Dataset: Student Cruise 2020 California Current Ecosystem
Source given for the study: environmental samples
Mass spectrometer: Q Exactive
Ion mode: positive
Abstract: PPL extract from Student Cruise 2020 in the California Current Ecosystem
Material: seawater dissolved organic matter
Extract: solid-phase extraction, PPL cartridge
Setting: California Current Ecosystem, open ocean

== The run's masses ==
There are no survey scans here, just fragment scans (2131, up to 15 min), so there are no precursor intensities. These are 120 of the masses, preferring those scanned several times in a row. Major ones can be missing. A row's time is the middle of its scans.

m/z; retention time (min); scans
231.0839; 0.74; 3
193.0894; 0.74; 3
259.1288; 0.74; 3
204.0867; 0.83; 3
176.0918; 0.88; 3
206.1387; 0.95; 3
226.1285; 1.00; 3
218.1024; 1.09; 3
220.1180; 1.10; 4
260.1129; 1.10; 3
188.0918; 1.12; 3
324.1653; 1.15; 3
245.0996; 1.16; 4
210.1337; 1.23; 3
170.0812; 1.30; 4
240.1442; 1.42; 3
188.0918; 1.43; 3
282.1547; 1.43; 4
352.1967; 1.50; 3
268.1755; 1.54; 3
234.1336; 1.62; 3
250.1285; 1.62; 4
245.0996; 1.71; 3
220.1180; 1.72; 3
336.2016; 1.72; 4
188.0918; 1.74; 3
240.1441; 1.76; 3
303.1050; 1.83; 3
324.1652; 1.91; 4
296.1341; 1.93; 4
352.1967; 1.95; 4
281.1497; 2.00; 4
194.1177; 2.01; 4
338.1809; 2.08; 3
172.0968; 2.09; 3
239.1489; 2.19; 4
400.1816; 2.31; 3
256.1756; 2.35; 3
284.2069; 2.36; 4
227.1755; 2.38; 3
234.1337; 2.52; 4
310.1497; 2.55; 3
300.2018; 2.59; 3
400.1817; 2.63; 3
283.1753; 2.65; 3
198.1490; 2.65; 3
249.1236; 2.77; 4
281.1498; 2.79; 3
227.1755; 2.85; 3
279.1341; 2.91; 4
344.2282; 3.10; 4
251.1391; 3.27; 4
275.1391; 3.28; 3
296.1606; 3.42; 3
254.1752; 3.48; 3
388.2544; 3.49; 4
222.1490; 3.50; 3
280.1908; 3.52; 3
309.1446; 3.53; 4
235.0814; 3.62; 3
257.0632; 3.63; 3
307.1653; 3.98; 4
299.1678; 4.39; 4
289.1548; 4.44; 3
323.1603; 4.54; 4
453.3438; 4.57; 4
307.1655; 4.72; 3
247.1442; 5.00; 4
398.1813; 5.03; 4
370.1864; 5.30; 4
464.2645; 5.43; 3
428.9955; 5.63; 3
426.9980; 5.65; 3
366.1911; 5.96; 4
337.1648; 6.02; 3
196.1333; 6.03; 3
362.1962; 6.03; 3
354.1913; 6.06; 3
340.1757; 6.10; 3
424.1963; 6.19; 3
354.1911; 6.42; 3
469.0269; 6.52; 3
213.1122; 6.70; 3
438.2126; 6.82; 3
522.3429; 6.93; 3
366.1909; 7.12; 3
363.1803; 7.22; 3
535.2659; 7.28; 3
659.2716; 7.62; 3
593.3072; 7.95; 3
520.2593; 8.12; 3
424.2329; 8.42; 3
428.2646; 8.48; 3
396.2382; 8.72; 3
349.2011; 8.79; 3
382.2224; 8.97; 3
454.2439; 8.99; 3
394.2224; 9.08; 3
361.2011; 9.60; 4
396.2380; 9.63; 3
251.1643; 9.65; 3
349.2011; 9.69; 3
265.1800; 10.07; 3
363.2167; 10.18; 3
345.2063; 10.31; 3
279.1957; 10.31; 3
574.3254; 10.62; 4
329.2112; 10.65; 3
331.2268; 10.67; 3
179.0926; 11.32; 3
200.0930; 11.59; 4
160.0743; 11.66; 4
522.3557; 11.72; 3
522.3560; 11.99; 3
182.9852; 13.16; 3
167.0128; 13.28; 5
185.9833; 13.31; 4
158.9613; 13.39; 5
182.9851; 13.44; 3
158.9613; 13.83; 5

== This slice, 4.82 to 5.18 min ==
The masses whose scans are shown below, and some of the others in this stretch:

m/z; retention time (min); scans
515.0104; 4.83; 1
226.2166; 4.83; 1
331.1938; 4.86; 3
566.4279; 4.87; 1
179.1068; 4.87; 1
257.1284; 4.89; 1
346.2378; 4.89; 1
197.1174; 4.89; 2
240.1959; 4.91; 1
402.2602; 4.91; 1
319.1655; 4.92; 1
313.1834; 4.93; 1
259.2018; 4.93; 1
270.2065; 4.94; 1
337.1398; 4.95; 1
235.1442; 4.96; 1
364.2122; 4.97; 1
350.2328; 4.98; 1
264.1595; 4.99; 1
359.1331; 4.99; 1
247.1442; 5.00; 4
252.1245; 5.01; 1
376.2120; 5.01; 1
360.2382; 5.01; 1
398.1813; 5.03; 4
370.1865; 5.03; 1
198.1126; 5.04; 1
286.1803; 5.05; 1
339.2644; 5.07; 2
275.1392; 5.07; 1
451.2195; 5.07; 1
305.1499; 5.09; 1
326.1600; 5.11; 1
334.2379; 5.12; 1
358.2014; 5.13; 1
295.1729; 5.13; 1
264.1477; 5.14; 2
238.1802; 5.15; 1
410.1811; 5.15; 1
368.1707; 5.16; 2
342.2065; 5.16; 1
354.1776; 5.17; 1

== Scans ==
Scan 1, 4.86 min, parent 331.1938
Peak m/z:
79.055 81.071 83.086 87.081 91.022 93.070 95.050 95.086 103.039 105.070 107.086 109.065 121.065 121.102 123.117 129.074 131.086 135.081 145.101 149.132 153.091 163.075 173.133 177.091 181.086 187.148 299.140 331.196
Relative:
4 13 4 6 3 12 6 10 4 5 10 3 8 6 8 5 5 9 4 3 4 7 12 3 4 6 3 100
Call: Candidate ion formulas, none certain: C17H31O4S+ 0.90. If right, neutral C17H30O4S, [M+H]+. If C17H31O4S+: fragment formulas: 187.148 C14H19+, 181.086 C10H13O3+, 177.091 C11H13O2+, 173.133 C13H17+, 163.075 C10H11O2+, 153.091 C9H13O2+, 149.132 C11H17+, 135.081 C9H11O+, 131.086 C10H11+, 129.074 C7H13S+, 123.117 C9H15+, 121.102 C9H13+, 121.065 C8H9O+, 109.065 C7H9O+, 107.086 C8H11+, 105.070 C8H9+, 103.039 C4H7O3+, 95.086 C7H11+, 95.050 C6H7O+, 93.070 C7H9+, 91.022 C3H7OS+, 87.081 C5H11O+, 83.086 C6H11+, 81.071 C6H9+, 79.055 C6H7+.

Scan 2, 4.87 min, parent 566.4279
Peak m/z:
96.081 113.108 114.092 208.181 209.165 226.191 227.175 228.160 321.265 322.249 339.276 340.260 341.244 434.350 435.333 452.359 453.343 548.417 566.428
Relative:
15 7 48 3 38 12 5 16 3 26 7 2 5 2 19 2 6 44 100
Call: [M+H]+ of C30H55N5O5; best candidate, uncertain: O=C1CCCCCNC(=O)CCCCCNC(=O)CCCCCNC(=O)CCCCCNC(=O)CCCCCN1. (p = 0.58).
Fragment ions: 96.081 C6H10N+; 113.108 C6H13N2+; 114.092 C6H12NO+; 208.181 C12H22N3+; 209.165 C12H21N2O+; 226.191 C12H24N3O+; 227.175 C12H23N2O2+; 228.160 C12H22NO3+; 321.265 C17H37O5+; 339.276 C18H35N4O2+; 340.260 C18H34N3O3+; 434.350 C24H44N5O2+; 435.333 C24H43N4O3+; 548.417 C30H54N5O4+; 566.428 C30H56N5O5+ precursor
Possible structures for C30H55N5O5 [M+H]+ (probability): O=C1CCCCCNC(=O)CCCCCNC(=O)CCCCCNC(=O)CCCCCNC(=O)CCCCCN1 0.58; not listed 0.42

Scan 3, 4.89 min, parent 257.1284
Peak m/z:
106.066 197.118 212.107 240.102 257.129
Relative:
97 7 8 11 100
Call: Ion formula C15H17N2O2+; adduct and structure open. (p = 0.99).
Fragment ions: 106.066 C7H8N+; 212.107 C14H14NO+; 240.102 C15H14NO2+; 257.129 C15H17N2O2+ precursor

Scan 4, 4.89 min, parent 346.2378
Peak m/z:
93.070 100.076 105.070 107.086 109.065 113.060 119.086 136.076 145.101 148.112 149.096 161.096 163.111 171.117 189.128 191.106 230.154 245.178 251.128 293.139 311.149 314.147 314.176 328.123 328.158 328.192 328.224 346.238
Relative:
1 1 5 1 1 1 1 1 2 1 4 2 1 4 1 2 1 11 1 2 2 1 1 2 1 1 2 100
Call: Ion formula C21H32NO3+; adduct and structure open. (p = 0.99).
Fragment ions: 93.070 C7H9+; 100.076 C5H10NO+; 105.070 C8H9+; 107.086 C8H11+; 109.065 C7H9O+; 113.060 C6H9O2+; 119.086 C9H11+; 136.076 C8H10NO+; 148.112 C10H14N+; 149.096 C10H13O+; 161.096 C11H13O+; 163.111 C11H15O+; 171.117 C13H15+; 189.128 C13H17O+; 191.106 C12H15O2+; 230.154 C15H20NO+; 245.178 C16H23NO+•; 346.238 C21H32NO3+ precursor

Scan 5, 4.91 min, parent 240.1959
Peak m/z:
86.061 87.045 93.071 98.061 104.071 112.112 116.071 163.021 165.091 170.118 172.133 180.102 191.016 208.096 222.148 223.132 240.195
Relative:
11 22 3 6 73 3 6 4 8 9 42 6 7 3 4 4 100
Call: Likely formula C14H25NO2 ([M+H]+, ion C14H26NO2+). (p = 0.90).
Fragment ions: 86.061 C4H8NO+; 87.045 C4H7O2+; 93.071 C7H9+; 98.061 C5H8NO+; 104.071 C4H10NO2+; 112.112 C7H14N+; 116.071 C5H10NO2+; 170.118 C9H16NO2+; 172.133 C9H18NO2+; 240.195 C14H26NO2+ precursor
Possible structures for C14H25NO2 [M+H]+ (probability): CC(C)=CCN(CC=C(C)C)CCCC(=O)O (in silico) 0.11; not listed 0.89

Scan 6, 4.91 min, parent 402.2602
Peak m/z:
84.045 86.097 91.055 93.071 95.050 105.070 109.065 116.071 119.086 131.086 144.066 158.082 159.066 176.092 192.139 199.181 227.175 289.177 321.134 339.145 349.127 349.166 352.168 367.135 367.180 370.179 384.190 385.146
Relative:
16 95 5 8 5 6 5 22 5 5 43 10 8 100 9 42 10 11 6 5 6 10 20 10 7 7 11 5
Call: Likely formula C19H35N3O6 ([M+H]+, ion C19H36N3O6+). (p = 0.94). Class: Polypeptides.
Fragment ions: 84.045 C4H6NO+; 86.097 C5H12N+; 91.055 C7H7+; 93.071 C7H9+; 95.050 C6H7O+; 105.070 C8H9+; 109.065 C7H9O+; 116.071 C5H10NO2+; 119.086 C9H11+; 131.086 C10H11+; 144.066 C6H10NO3+; 158.082 C7H12NO3+; 159.066 C7H11O4+; 176.092 C7H14NO4+; 192.139 C12H18NO+; 199.181 C11H23N2O+; 289.177 C13H25N2O5+

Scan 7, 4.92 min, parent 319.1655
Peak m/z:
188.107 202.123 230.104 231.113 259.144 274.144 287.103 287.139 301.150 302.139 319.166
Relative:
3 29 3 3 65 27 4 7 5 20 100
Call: Likely formula C17H22N2O4 ([M+H]+, ion C17H23N2O4+). (p = 0.73).
Fragment ions: 188.107 C12H14NO+; 202.123 C13H16NO+; 231.113 C13H15N2O2+; 259.144 C15H19N2O2+; 287.139 C16H19N2O3+; 319.166 C17H23N2O4+ precursor

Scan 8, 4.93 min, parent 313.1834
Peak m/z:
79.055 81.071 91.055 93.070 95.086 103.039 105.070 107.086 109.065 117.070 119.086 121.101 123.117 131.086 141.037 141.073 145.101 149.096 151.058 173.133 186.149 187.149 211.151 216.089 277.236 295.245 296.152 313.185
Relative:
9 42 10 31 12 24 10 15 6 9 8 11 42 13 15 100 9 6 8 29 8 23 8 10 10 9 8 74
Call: Candidate ion formulas, none certain: C17H29O3S+ 0.86. If C17H29O3S+: fragments: 211.151 C13H23S+, 187.149 C14H19+, 173.133 C13H17+, 151.058 C9H11S+, 149.096 C10H13O+, 141.073 C8H13S+, 141.037 C7H9OS+, 131.086 C10H11+, 123.117 C9H15+, 121.101 C9H13+, 119.086 C9H11+, 117.070 C9H9+, 109.065 C7H9O+, 107.086 C8H11+, 105.070 C8H9+, 103.039 C4H7O3+, 95.086 C7H11+, 93.070 C7H9+, 91.055 C7H7+, 81.071 C6H9+, 79.055 C6H7+.

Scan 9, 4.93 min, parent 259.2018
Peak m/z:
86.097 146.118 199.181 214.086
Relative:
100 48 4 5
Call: Tentatively Leu-leu-ome, COC(=O)C(CC(C)C)NC(=O)C(N)CC(C)C or a related isomer (C13H26N2O3, [M+H]+). (p = 0.52). Class: Carboxylic acids and derivatives.
Fragment ions: 86.097 C5H12N+; 146.118 C7H16NO2+; 199.181 C11H23N2O+

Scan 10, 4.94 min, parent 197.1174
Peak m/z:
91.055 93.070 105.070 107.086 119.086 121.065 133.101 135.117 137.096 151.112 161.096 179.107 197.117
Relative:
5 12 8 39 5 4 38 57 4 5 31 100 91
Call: Level 2: Loliolide | C11H16O3 | [M+H]+ | CC1(C)CC(O)CC2(C)OC(=O)C=C12. Class: Organoheterocyclic compounds / Benzofurans.
Fragment ions: 91.055 C7H7+; 93.070 C7H9+; 105.070 C8H9+; 107.086 C8H11+; 119.086 C9H11+; 121.065 C8H9O+; 135.117 C10H15+; 137.096 C9H13O+; 151.112 C10H15O+; 161.096 C11H13O+; 179.107 C11H15O2+; 197.117 C11H17O3+ precursor

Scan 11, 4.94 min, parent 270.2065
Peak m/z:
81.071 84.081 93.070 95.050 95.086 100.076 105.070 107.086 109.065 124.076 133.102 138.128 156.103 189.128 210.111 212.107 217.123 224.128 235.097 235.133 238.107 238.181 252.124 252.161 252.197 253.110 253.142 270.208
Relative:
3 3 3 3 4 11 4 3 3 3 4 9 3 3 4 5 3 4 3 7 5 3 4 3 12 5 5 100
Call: Ion formula C15H28NO3+; adduct and structure open. (p = 0.98).
Fragment ions: 81.071 C6H9+; 84.081 C5H10N+; 93.070 C7H9+; 95.050 C6H7O+; 95.086 C7H11+; 100.076 C5H10NO+; 105.070 C8H9+; 107.086 C8H11+; 109.065 C7H9O+; 124.076 C7H10NO+; 138.128 C9H16N+; 156.103 C8H14NO2+; 189.128 C13H17O+; 238.181 C14H24NO2+; 252.197 C15H26NO2+; 270.208 C15H28NO3+ precursor

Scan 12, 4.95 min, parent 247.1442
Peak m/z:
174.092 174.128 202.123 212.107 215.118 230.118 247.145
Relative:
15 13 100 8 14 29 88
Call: Ion formula C14H19N2O2+; adduct and structure open. (p = 1.00).
Fragment ions: 174.092 C11H12NO+; 174.128 C12H16N+; 202.123 C13H16NO+; 212.107 C14H14NO+; 215.118 C13H15N2O+; 230.118 C14H16NO2+; 247.145 C14H19N2O2+ precursor

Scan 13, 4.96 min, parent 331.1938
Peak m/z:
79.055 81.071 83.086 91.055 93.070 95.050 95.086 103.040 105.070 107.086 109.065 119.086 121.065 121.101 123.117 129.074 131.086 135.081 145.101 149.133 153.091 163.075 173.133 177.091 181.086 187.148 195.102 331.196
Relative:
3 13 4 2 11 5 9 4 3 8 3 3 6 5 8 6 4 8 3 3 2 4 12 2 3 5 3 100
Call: Ion C17H31O4S+; neutral C17H30O4S, RDBE 3; structure open.
Fragment ions: 79.055 C6H7+; 81.071 C6H9+; 83.086 C6H11+; 91.055 C7H7+; 93.070 C7H9+; 95.050 C6H7O+; 95.086 C7H11+; 103.040 C4H7O3+; 105.070 C8H9+; 107.086 C8H11+; 109.065 C7H9O+; 119.086 C9H11+; 121.065 C8H9O+; 121.101 C9H13+; 123.117 C9H15+; 129.074 C7H13S+; 131.086 C10H11+; 135.081 C9H11O+; 149.133 C11H17+; 153.091 C9H13O2+; 163.075 C10H11O2+; 173.133 C13H17+; 177.091 C11H13O2+; 181.086 C10H13O3+; 187.148 C14H19+; 195.102 C11H15O3+; 331.196 C17H31O4S+ precursor

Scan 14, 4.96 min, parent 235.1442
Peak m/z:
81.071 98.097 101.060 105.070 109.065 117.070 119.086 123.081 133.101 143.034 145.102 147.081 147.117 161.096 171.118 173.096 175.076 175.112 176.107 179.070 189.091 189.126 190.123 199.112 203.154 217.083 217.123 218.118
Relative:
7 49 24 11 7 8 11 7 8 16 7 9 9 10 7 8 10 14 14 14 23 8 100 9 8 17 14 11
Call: Candidate ion formulas, none certain: C13H19N2O2+ 0.83. If right, neutral C13H18N2O2, [M+H]+. If C13H19N2O2+: fragments: 218.118 C13H16NO2+, 190.123 C12H16NO+, 176.107 C11H14NO+, 175.112 C12H15O+, 175.076 C11H11O2+, 173.096 C12H13O+, 161.096 C11H13O+, 147.117 C11H15+, 147.081 C10H11O+, 123.081 C8H11O+, 119.086 C9H11+, 117.070 C9H9+, 109.065 C7H9O+, 105.070 C8H9+, 101.060 C5H9O2+, 98.097 C6H12N+, 81.071 C6H9+. Mass differences fit NH3 to 218.118, CH3NO to 190.123.

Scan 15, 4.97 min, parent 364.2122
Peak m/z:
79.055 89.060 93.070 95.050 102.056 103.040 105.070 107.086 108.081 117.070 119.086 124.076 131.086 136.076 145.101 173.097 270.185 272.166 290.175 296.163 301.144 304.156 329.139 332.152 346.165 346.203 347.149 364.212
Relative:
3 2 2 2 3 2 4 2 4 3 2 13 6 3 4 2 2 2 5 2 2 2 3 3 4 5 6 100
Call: Ion formula probably C20H30NO5+. (p = 0.84).
Fragment ions: 79.055 C6H7+; 93.070 C7H9+; 95.050 C6H7O+; 102.056 C4H8NO2+; 103.040 C4H7O3+; 105.070 C8H9+; 107.086 C8H11+; 108.081 C7H10N+; 117.070 C9H9+; 119.086 C9H11+; 124.076 C7H10NO+; 131.086 C10H11+; 136.076 C8H10NO+; 173.097 C12H13O+; 272.166 C17H22NO2+; 296.163 C16H24O5+•; 304.156 C17H22NO4+; 346.203 C20H28NO4+; 364.212 C20H30NO5+ precursor

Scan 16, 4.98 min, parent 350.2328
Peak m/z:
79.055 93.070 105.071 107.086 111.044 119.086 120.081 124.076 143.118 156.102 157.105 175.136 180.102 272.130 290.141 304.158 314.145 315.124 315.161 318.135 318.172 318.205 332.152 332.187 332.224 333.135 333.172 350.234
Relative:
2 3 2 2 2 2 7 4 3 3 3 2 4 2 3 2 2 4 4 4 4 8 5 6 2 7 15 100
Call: Ion formula probably C20H32NO4+.

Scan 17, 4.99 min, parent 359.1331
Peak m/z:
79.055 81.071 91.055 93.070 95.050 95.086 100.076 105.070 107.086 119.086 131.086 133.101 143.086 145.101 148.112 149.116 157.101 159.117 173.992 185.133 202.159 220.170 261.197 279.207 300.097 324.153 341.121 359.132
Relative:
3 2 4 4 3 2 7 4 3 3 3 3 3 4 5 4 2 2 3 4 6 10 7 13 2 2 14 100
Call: Fragments with one fitting formula: 159.117 C12H15+, 148.112 C10H14N+, 143.086 C11H11+, 131.086 C10H11+, 119.086 C9H11+, 107.086 C8H11+, 105.070 C8H9+, 100.076 C5H10NO+, 95.086 C7H11+, 95.050 C6H7O+, 93.070 C7H9+, 91.055 C7H7+, 81.071 C6H9+, 79.055 C6H7+. Often a marker: 91.055 (benzyl or tropylium); isomers are possible.

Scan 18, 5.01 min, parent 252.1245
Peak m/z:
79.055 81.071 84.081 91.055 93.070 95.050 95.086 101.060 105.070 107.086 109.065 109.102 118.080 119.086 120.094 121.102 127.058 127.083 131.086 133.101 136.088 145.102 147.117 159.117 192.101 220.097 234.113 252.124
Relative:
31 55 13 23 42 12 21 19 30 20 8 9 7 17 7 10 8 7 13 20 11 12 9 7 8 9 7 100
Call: Ion formula probably C13H18NO4+. (p = 0.79).
Fragment ions: 79.055 C6H7+; 81.071 C6H9+; 84.081 C5H10N+; 91.055 C7H7+; 93.070 C7H9+; 95.050 C6H7O+; 95.086 C7H11+; 101.060 C5H9O2+; 105.070 C8H9+; 107.086 C8H11+; 109.065 C7H9O+; 109.102 C8H13+; 119.086 C9H11+; 120.094 C9H12+•; 121.102 C9H13+; 131.086 C10H11+; 136.088 C9H12O+•; 147.117 C11H15+; 159.117 C12H15+; 220.097 C12H14NO3+; 234.113 C13H16NO3+; 252.124 C13H18NO4+ precursor

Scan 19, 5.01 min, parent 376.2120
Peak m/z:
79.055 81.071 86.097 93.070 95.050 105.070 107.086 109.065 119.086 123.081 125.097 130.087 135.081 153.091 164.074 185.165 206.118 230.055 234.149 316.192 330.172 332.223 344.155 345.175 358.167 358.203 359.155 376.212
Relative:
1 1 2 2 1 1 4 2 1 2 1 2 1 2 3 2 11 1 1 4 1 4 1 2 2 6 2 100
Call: Ion formula C21H30NO5+; adduct and structure open. (p = 0.94).
Fragment ions: 79.055 C6H7+; 81.071 C6H9+; 86.097 C5H12N+; 93.070 C7H9+; 95.050 C6H7O+; 105.070 C8H9+; 107.086 C8H11+; 109.065 C7H9O+; 119.086 C9H11+; 123.081 C8H11O+; 125.097 C8H13O+; 130.087 C6H12NO2+; 135.081 C9H11O+; 153.091 C9H13O2+; 206.118 C12H16NO2+; 234.149 C14H20NO2+; 316.192 C19H26NO3+; 330.172 C19H24NO4+; 332.223 C20H30NO3+; 358.203 C21H28NO4+; 376.212 C21H30NO5+ precursor
Possible structures for C21H29NO5 [M+H]+ (probability): CC(=O)OC1CCC2C3CCC4=C([N+](=O)[O-])C(=O)CCC4(C)C3CCC12C 0.04; CC12CCC(=O)C=C1CCC1C2CCC2(C)C(O)CC(=NOCC(=O)O)C12 0.04; CC(=O)C1CCC2C3CCC4=CC(=O)CCC4(C)C3CCC12CO[N+](=O)[O-] 0.03; not listed 0.89

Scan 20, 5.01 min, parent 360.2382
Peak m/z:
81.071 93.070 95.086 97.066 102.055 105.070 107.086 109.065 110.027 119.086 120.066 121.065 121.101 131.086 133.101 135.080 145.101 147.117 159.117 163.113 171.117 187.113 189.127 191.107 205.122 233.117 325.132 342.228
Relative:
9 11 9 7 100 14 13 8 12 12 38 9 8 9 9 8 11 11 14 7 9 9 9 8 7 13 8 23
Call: Likely formula C18H33NO6 ([M+H]+, ion C18H34NO6+). (p = 0.91).
Fragment ions: 81.071 C6H9+; 93.070 C7H9+; 95.086 C7H11+; 97.066 C6H9O+; 102.055 C4H8NO2+; 105.070 C8H9+; 107.086 C8H11+; 109.065 C7H9O+; 119.086 C9H11+; 120.066 C4H10NO3+; 121.065 C8H9O+; 121.101 C9H13+; 131.086 C10H11+; 135.080 C9H11O+; 147.117 C11H15+; 159.117 C12H15+; 163.113 C11H15O+; 171.117 C13H15+; 187.113 C13H15O+; 189.127 C13H17O+; 191.107 C12H15O2+; 342.228 C18H32NO5+

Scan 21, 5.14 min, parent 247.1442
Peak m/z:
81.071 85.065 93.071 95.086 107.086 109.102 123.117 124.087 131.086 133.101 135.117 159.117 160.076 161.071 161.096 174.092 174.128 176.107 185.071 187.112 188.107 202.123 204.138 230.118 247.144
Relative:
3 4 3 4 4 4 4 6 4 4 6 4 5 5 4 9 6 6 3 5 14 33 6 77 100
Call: Ion formula probably C14H19N2O2+. (p = 0.82).
Fragment ions: 81.071 C6H9+; 85.065 C5H9O+; 93.071 C7H9+; 95.086 C7H11+; 107.086 C8H11+; 109.102 C8H13+; 123.117 C9H15+; 131.086 C10H11+; 135.117 C10H15+; 159.117 C12H15+; 160.076 C10H10NO+; 161.071 C9H9N2O+; 174.092 C11H12NO+; 174.128 C12H16N+; 176.107 C11H14NO+; 185.071 C11H9N2O+; 187.112 C13H15O+; 188.107 C12H14NO+; 202.123 C13H16NO+; 204.138 C13H18NO+; 230.118 C14H16NO2+; 247.144 C14H19N2O2+ precursor

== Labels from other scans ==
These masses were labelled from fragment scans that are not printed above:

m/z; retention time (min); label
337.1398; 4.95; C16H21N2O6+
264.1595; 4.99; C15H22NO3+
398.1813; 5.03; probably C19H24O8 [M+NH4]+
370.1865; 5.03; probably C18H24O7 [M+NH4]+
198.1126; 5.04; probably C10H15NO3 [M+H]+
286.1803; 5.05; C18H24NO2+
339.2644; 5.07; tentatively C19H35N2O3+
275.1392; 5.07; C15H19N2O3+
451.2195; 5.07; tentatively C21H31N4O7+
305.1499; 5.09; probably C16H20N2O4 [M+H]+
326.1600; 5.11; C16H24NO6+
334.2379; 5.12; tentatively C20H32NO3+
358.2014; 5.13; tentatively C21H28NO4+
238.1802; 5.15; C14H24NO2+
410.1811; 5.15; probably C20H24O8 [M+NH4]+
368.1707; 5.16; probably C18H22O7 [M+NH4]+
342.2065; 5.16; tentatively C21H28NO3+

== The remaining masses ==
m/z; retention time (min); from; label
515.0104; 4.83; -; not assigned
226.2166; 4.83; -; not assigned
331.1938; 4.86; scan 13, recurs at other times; C17H31O4S+ (perhaps background, or a peak's tail)
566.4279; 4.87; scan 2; tentatively O=C1CCCCCNC(=O)CCCCCNC(=O)CCCCCNC(=O)CCCCCNC(=O)CCCCCN1, C30H55N5O5 [M+H]+, usually a lab contaminant
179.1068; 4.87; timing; probably [M+H-H2O]+ of the molecule that gives 197.1174 (putatively Loliolide)
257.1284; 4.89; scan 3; C15H17N2O2+
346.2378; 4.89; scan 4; C21H32NO3+
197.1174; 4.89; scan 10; putatively Loliolide, C11H16O3 [M+H]+
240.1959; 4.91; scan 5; probably C14H25NO2 [M+H]+
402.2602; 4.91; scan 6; probably C19H35N3O6 [M+H]+
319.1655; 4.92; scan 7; probably C17H22N2O4 [M+H]+
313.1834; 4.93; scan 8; not assigned
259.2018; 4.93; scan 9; tentatively Leu-leu-ome or an isomer, C13H26N2O3 [M+H]+
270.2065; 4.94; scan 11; C15H28NO3+
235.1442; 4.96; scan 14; not assigned
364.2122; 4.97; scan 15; tentatively C20H30NO5+
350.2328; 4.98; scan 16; tentatively C20H32NO4+
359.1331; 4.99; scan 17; not assigned
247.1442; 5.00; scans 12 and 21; C14H19N2O2+
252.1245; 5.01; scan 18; tentatively C13H18NO4+
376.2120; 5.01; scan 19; C21H30NO5+
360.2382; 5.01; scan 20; probably C18H33NO6 [M+H]+
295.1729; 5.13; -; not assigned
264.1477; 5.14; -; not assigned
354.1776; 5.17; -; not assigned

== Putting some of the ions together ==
- At 4.89 min, 2 masses probably come from one molecule, putatively Loliolide (C11H16O3): 197.1174 [M+H]+ and 179.1068 [M+H-H2O]+.